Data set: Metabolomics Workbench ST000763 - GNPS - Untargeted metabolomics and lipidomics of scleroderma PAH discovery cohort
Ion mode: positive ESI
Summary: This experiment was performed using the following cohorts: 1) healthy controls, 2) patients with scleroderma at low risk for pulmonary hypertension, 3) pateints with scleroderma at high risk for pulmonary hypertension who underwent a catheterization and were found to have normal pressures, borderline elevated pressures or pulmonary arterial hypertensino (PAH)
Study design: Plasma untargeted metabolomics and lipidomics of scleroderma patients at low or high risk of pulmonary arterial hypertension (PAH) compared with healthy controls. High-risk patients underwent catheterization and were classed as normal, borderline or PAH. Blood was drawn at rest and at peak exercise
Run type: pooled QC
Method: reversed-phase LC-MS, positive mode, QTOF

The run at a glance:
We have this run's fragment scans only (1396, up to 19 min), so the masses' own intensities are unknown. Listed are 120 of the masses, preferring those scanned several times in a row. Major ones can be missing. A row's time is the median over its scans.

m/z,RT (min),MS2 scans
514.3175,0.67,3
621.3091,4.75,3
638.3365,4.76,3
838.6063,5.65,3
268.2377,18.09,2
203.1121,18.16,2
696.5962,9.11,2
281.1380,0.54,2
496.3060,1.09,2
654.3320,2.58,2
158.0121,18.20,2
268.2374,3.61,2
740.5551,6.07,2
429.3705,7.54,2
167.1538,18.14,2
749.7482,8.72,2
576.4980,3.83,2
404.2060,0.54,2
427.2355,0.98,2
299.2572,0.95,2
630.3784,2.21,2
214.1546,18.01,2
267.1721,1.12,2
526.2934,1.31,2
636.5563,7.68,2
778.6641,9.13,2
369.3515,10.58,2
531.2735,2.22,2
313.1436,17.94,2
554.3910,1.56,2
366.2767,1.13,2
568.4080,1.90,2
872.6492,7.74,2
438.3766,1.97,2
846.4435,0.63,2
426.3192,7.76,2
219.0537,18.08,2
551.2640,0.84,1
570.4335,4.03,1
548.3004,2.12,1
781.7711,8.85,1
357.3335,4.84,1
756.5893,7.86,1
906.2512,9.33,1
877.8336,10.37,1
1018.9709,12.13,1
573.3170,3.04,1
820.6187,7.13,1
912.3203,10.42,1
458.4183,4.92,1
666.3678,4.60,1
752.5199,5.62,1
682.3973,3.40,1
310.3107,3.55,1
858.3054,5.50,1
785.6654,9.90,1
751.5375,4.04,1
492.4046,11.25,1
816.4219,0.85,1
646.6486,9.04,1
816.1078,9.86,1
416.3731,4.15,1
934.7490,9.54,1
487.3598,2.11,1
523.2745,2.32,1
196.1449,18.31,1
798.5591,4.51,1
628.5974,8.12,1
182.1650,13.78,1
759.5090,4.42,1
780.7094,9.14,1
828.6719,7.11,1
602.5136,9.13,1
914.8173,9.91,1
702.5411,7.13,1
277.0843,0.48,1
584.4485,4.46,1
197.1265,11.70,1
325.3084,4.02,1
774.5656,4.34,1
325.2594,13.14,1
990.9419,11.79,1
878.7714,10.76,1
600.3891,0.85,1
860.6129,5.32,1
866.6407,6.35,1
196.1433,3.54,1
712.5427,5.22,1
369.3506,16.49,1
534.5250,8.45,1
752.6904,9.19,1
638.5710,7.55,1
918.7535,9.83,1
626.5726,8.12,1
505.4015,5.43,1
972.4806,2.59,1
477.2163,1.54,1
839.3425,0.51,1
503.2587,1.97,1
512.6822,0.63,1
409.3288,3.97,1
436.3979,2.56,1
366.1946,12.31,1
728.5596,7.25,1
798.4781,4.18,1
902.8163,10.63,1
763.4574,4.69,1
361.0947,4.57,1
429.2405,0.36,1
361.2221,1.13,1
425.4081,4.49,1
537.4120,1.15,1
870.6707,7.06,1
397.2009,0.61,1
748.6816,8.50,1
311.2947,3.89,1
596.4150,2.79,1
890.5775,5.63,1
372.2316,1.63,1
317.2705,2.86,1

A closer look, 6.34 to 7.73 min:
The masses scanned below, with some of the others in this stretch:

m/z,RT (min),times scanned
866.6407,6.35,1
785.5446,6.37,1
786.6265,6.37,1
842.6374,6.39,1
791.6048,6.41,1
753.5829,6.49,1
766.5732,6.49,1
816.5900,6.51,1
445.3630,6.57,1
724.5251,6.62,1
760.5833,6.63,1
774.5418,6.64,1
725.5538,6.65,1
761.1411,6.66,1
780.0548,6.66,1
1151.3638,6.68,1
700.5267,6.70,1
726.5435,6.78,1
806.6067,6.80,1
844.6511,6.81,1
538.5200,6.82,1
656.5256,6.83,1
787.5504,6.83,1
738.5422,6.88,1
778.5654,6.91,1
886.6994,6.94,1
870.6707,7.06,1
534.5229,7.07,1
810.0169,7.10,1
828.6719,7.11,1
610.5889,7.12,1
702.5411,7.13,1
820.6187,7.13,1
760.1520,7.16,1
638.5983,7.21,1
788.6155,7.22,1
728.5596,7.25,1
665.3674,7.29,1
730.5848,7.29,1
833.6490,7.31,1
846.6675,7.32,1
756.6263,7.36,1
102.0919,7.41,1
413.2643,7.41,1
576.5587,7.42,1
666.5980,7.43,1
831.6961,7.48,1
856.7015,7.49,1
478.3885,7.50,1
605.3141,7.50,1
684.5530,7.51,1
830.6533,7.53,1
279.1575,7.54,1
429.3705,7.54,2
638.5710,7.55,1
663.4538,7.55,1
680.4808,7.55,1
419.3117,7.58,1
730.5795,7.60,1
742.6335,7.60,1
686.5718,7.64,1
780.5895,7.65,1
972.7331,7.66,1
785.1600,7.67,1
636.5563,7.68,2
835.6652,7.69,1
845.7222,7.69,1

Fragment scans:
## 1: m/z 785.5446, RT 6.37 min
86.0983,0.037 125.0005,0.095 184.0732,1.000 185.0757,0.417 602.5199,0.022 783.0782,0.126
Tentative composition C42H78N2O9P+. (p = 0.77).
Fragment ions:
184.0732 C5H15NO4P+
125.0005 C2H6O4P+

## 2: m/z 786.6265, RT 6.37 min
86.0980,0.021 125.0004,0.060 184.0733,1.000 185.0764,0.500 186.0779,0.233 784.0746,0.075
Tentative composition C45H87NO7P+.

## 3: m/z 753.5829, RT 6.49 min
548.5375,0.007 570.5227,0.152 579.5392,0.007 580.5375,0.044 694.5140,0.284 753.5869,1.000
Likely formula C41H83N2O6P ([M+Na]+, ion C41H83N2NaO6P+). (p = 0.86). Likely class: Sphingolipids.
Fragment ions:
753.5869 C41H83N2NaO6P+ precursor
694.5140 C38H74NNaO6P+

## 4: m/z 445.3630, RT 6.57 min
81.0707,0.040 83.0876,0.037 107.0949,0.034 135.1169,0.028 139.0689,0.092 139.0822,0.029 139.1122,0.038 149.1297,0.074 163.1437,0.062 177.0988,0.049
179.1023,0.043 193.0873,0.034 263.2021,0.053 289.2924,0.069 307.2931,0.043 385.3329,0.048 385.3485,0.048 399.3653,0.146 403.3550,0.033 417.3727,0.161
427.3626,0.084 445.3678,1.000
Precursor loses C2H2O to 403.3550. Small ions: 163.1437 C7H19N2O2+, 135.1169 C10H15+, 81.0707 C6H9+. No confident formula. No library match.

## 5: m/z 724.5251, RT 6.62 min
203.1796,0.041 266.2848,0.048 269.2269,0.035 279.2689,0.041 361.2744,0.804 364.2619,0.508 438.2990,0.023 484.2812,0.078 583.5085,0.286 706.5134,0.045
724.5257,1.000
A weak lead: PE O-36:5, C41H74NO7P, [M+H]+. (p = 0.59).
Fragment ions:
724.5257 C41H75NO7P+ precursor
583.5085 C39H67O3+
484.2812 C25H43NO6P+
361.2744 C23H37O3+
279.2689 C19H35O+
269.2269 C20H29+
266.2848 C18H36N+
203.1796 C15H23+

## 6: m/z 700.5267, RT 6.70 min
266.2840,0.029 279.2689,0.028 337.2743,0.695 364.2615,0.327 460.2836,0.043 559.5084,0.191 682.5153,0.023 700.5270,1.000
A weak lead: PE O-34:3, C39H74NO7P, [M+H]+. (p = 0.58).
Fragment ions:
700.5270 C39H75NO7P+ precursor
559.5084 C37H67O3+
460.2836 C23H43NO6P+
364.2615 C18H39NO4P+
337.2743 C21H37O3+
279.2689 C19H35O+
266.2840 C18H36N+

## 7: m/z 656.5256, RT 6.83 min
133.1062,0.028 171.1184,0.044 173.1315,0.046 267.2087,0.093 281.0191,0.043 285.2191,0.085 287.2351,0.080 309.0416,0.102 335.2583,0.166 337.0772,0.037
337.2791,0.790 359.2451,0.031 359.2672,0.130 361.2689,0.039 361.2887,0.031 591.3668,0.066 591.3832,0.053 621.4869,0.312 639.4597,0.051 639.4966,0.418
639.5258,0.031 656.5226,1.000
Tentative composition C41H70NO5+. (p = 0.86).
Fragment ions:
656.5226 C41H70NO5+ precursor
639.4966 C41H67O5+
621.4869 C41H65O4+
337.2791 C24H35N+•
335.2583 C21H35O3+
171.1184 C13H15+

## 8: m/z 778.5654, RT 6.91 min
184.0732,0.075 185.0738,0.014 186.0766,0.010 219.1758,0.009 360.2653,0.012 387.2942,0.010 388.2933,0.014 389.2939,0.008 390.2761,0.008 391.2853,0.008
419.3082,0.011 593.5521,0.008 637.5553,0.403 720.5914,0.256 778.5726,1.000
Tentative composition C45H79NO7P+. The selected precursor is its M+2 isotope peak. (p = 0.56)

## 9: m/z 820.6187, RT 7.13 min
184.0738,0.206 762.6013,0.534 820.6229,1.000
Tentative composition C48H85NO7P+. The selected precursor is its M+2 isotope peak.

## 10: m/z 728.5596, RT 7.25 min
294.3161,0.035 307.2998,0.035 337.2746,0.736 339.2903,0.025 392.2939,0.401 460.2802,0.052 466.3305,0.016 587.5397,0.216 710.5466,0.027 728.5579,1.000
A weak lead: PE O-36:3, C41H78NO7P, [M+H]+. (p = 0.52).
Fragment ions:
728.5579 C41H79NO7P+ precursor
587.5397 C39H71O3+
460.2802 C23H43NO6P+
337.2746 C21H37O3+
307.2998 C21H39O+
294.3161 C20H40N+

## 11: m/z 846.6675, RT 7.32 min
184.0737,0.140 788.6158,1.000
Tentative composition C46H93N3O8P+. This ion alone may not settle the call. (p = 0.53).
Fragment ions:
788.6158 C44H87NO8P+
184.0737 C5H15NO4P+

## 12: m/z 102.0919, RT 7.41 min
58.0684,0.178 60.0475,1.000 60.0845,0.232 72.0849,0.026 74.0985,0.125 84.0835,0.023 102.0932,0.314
Tentative composition C5H12NO+.

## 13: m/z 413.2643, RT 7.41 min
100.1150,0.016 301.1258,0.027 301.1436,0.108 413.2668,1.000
Tentative composition C24H38NaO4+. (p = 0.51).
Fragment ions:
413.2668 C24H38NaO4+ precursor
301.1436 C16H22NaO4+
Ranked candidates for C24H38O4 [M+Na]+:
0.32 Dioctyl Phthalate, CCCCCCCCOC(=O)c1ccccc1C(=O)OCCCCCCCC
0.68 none of these

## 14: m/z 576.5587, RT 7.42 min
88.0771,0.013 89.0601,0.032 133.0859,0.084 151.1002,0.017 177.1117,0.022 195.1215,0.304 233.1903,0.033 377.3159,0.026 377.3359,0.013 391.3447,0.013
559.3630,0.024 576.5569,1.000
Likely formula C34H70O5 ([M+NH4]+, ion C34H74NO5+).

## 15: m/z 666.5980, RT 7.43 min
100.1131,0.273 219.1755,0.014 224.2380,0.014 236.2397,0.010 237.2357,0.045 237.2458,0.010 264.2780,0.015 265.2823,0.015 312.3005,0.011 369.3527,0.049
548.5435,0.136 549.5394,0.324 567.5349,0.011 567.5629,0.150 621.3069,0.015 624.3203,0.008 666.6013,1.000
Tentative composition C41H80NO5+. This scan alone may not settle the call. (p = 0.68).
Fragment ions:
666.6013 C41H80NO5+ precursor
549.5394 C40H69+
548.5435 C36H70NO2+
224.2380 C15H30N+
219.1755 C15H23O+

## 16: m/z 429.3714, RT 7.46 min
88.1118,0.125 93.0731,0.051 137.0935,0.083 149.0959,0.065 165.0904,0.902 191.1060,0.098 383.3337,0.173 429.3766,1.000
Composition C29H49O2+; not identified further. This scan alone may not settle the call. (p = 0.95).
Fragment ions:
429.3766 C29H49O2+ precursor
383.3337 C27H43O+
191.1060 C12H15O2+
165.0904 C10H13O2+
149.0959 C10H13O+

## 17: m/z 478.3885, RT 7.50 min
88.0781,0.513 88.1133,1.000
Composition C29H52NO4+; not identified further. This scan alone may not settle the call. (p = 0.95).
Fragment ions:
88.1133 C5H14N+

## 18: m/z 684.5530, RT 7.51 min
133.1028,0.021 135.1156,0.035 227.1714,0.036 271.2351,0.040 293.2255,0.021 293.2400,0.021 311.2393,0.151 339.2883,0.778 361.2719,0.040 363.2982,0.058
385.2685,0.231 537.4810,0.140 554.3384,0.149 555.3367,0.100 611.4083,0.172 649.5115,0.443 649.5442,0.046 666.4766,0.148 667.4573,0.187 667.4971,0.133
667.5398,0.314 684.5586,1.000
Tentative composition C43H74NO5+.

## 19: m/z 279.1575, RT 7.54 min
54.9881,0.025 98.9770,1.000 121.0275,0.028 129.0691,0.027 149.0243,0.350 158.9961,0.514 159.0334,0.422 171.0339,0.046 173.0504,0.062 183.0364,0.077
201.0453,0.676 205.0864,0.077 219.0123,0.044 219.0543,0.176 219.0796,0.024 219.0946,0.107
Likely calcium adduct ion: CaC10H27N2O4+. (p = 0.73)

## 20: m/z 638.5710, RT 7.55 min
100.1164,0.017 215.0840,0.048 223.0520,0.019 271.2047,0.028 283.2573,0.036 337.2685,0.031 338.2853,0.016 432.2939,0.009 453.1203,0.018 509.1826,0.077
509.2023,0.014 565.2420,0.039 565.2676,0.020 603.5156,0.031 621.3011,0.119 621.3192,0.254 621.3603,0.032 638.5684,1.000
Composition C39H76NO5+; not identified further. This scan alone may not settle the call.

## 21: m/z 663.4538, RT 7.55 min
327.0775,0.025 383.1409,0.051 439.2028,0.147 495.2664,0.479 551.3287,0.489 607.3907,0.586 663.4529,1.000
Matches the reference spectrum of Tris(2,4-di-tert-butylphenyl)phosphate. Formula C42H63O4P, ion [M+H]+, structure CC(C)(C)c1ccc(OP(=O)(Oc2ccc(C(C)(C)C)cc2C(C)(C)C)Oc2ccc(C(C)(C)C)cc2C(C)(C)C)c(C(C)(C)C)c1.
Fragment ions:
663.4529 C42H64O4P+ precursor
607.3907 C38H56O4P+
551.3287 C34H48O4P+
495.2664 C30H40O4P+
439.2028 C26H32O4P+
383.1409 C22H24O4P+

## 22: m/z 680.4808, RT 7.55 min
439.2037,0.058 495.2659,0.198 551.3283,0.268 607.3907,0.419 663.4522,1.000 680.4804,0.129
Elutes with scan 21, and together they fit one molecule, C42H63O4P, as [M+H]+ there and [M+NH4]+ here. Likely Tris(2,4-di-tert-butylphenyl)phosphate, CC(C)(C)c1ccc(OP(=O)(Oc2ccc(C(C)(C)C)cc2C(C)(C)C)Oc2ccc(C(C)(C)C)cc2C(C)(C)C)c(C(C)(C)C)c1 (C42H63O4P, [M+NH4]+). (p = 0.73). Likely class: Organic phosphoric acids and derivatives.
Fragment ions:
680.4804 C42H67NO4P+ precursor
663.4522 C42H64O4P+
607.3907 C38H56O4P+
551.3283 C34H48O4P+
495.2659 C30H40O4P+
439.2037 C26H32O4P+
Ranked candidates for C42H63O4P [M+NH4]+:
0.73 Tris(2,4-di-tert-butylphenyl)phosphate, CC(C)(C)c1ccc(OP(=O)(Oc2ccc(C(C)(C)C)cc2C(C)(C)C)Oc2ccc(C(C)(C)C)cc2C(C)(C)C)c(C(C)(C)C)c1
0.04 tris(3,5-ditert-butylphenyl) phosphate, CC(C)(C)c1cc(OP(=O)(Oc2cc(C(C)(C)C)cc(C(C)(C)C)c2)Oc2cc(C(C)(C)C)cc(C(C)(C)C)c2)cc(C(C)(C)C)c1
0.23 none of these

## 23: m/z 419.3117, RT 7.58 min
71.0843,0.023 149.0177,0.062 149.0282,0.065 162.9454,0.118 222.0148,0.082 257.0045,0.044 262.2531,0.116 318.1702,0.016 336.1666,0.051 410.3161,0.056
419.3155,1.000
Tentative composition C24H44NaO4+. This scan alone may not settle the call.

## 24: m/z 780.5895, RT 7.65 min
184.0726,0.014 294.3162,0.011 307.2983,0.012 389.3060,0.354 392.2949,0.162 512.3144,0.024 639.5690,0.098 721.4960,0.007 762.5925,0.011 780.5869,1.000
A weak lead: PE O-40:5, C45H82NO7P, [M+H]+. (p = 0.52).
Fragment ions:
780.5869 C45H83NO7P+ precursor
639.5690 C43H75O3+
512.3144 C27H47NO6P+
389.3060 C25H41O3+
184.0726 C5H15NO4P+

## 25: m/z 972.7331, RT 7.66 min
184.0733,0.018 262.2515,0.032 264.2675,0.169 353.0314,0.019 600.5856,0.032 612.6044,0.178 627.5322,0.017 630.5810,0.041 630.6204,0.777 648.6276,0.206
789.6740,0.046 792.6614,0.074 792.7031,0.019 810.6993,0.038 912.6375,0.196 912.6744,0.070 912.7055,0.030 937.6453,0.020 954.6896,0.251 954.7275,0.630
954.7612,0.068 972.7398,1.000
Tentative: Hex2Cer 18:1;O2/24:1 (C54H101NO13, [M+H]+). Double-bond positions are not determined. Compound class: dihexosylceramide.
Fragment ions:
972.7398 C54H102NO13+ precursor
630.6204 C42H80NO2+
264.2675 C18H34N+

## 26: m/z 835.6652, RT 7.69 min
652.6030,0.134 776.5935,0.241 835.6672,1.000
[M+Na]+ of SM 42:2;O2, C47H93N2O6P. (p = 0.95).
Fragment ions:
835.6672 C47H93N2NaO6P+ precursor
776.5935 C44H84NNaO6P+

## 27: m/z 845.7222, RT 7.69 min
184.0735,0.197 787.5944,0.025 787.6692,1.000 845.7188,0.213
Tentative composition C48H97N2O9+. This ion alone may not settle the call. (p = 0.58).
Fragment ions:
845.7188 C48H97N2O9+ precursor
787.6692 C46H91O9+

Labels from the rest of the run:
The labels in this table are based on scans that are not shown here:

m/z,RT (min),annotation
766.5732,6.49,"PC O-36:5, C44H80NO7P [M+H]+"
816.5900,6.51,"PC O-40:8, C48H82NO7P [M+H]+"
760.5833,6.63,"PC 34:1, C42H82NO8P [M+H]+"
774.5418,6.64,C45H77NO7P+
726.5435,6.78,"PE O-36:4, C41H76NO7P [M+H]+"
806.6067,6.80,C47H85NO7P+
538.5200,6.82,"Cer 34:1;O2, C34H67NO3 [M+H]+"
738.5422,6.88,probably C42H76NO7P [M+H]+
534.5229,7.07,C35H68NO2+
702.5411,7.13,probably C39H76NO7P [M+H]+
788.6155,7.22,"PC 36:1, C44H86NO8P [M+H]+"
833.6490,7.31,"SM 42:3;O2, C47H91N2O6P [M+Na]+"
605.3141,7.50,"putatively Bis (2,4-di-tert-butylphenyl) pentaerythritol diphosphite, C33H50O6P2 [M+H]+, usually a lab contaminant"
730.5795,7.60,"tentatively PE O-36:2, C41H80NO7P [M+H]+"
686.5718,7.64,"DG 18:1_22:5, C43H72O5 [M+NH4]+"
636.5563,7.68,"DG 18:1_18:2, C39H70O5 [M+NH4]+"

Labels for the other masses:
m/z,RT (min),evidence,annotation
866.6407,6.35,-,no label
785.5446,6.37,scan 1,tentatively C42H78N2O9P+
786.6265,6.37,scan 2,perhaps an isotope peak of C45H87NO7P+
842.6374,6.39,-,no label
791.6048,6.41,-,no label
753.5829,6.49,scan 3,probably C41H83N2O6P [M+Na]+
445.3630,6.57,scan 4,no label
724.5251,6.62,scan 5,"tentatively PE O-36:5, C41H74NO7P [M+H]+"
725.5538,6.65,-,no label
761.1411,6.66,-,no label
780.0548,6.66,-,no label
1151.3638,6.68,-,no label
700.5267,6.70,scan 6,"tentatively PE O-34:3, C39H74NO7P [M+H]+"
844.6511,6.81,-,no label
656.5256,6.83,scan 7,tentatively C41H70NO5+
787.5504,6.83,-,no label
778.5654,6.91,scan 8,perhaps an isotope peak of C45H79NO7P+
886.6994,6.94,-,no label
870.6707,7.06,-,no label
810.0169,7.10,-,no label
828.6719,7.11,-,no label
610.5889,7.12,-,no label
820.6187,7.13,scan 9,perhaps an isotope peak of C48H85NO7P+
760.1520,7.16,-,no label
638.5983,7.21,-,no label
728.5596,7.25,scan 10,"tentatively PE O-36:3, C41H78NO7P [M+H]+"
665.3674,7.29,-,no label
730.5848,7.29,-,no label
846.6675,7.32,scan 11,tentatively C46H93N3O8P+
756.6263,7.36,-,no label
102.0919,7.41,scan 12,tentatively C5H12NO+
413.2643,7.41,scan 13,tentatively C24H38NaO4+
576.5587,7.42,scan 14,probably C34H70O5 [M+NH4]+
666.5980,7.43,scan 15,tentatively C41H80NO5+
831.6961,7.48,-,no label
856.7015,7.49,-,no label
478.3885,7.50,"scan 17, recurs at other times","probably C29H52NO4+ (perhaps background, or a peak's tail)"
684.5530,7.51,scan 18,tentatively C43H74NO5+
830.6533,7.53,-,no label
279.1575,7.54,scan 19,probably a calcium adduct ion
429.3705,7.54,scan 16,probably C29H49O2+
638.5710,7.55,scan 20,probably C39H76NO5+
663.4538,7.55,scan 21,"putatively Tris(2,4-di-tert-butylphenyl)phosphate, C42H63O4P [M+H]+, usually a lab contaminant"
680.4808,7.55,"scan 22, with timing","probably [M+NH4]+ of the molecule that gives 663.4538 (putatively Tris(2,4-di-tert-butylphenyl)phosphate), usually a lab contaminant"
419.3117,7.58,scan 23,tentatively C24H44NaO4+
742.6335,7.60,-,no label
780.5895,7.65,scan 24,"tentatively PE O-40:5, C45H82NO7P [M+H]+"
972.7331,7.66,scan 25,"tentatively Hex2Cer 18:1;O2/24:1 or an isomer, C54H101NO13 [M+H]+"
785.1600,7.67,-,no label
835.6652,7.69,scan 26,"SM 42:2;O2, C47H93N2O6P [M+Na]+"
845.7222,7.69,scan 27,tentatively C48H97N2O9+

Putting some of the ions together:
- At 7.55 min, 2 masses probably come from one molecule, putatively Tris(2,4-di-tert-butylphenyl)phosphate (C42H63O4P), usually a lab contaminant: 663.4538 [M+H]+ and 680.4808 [M+NH4]+.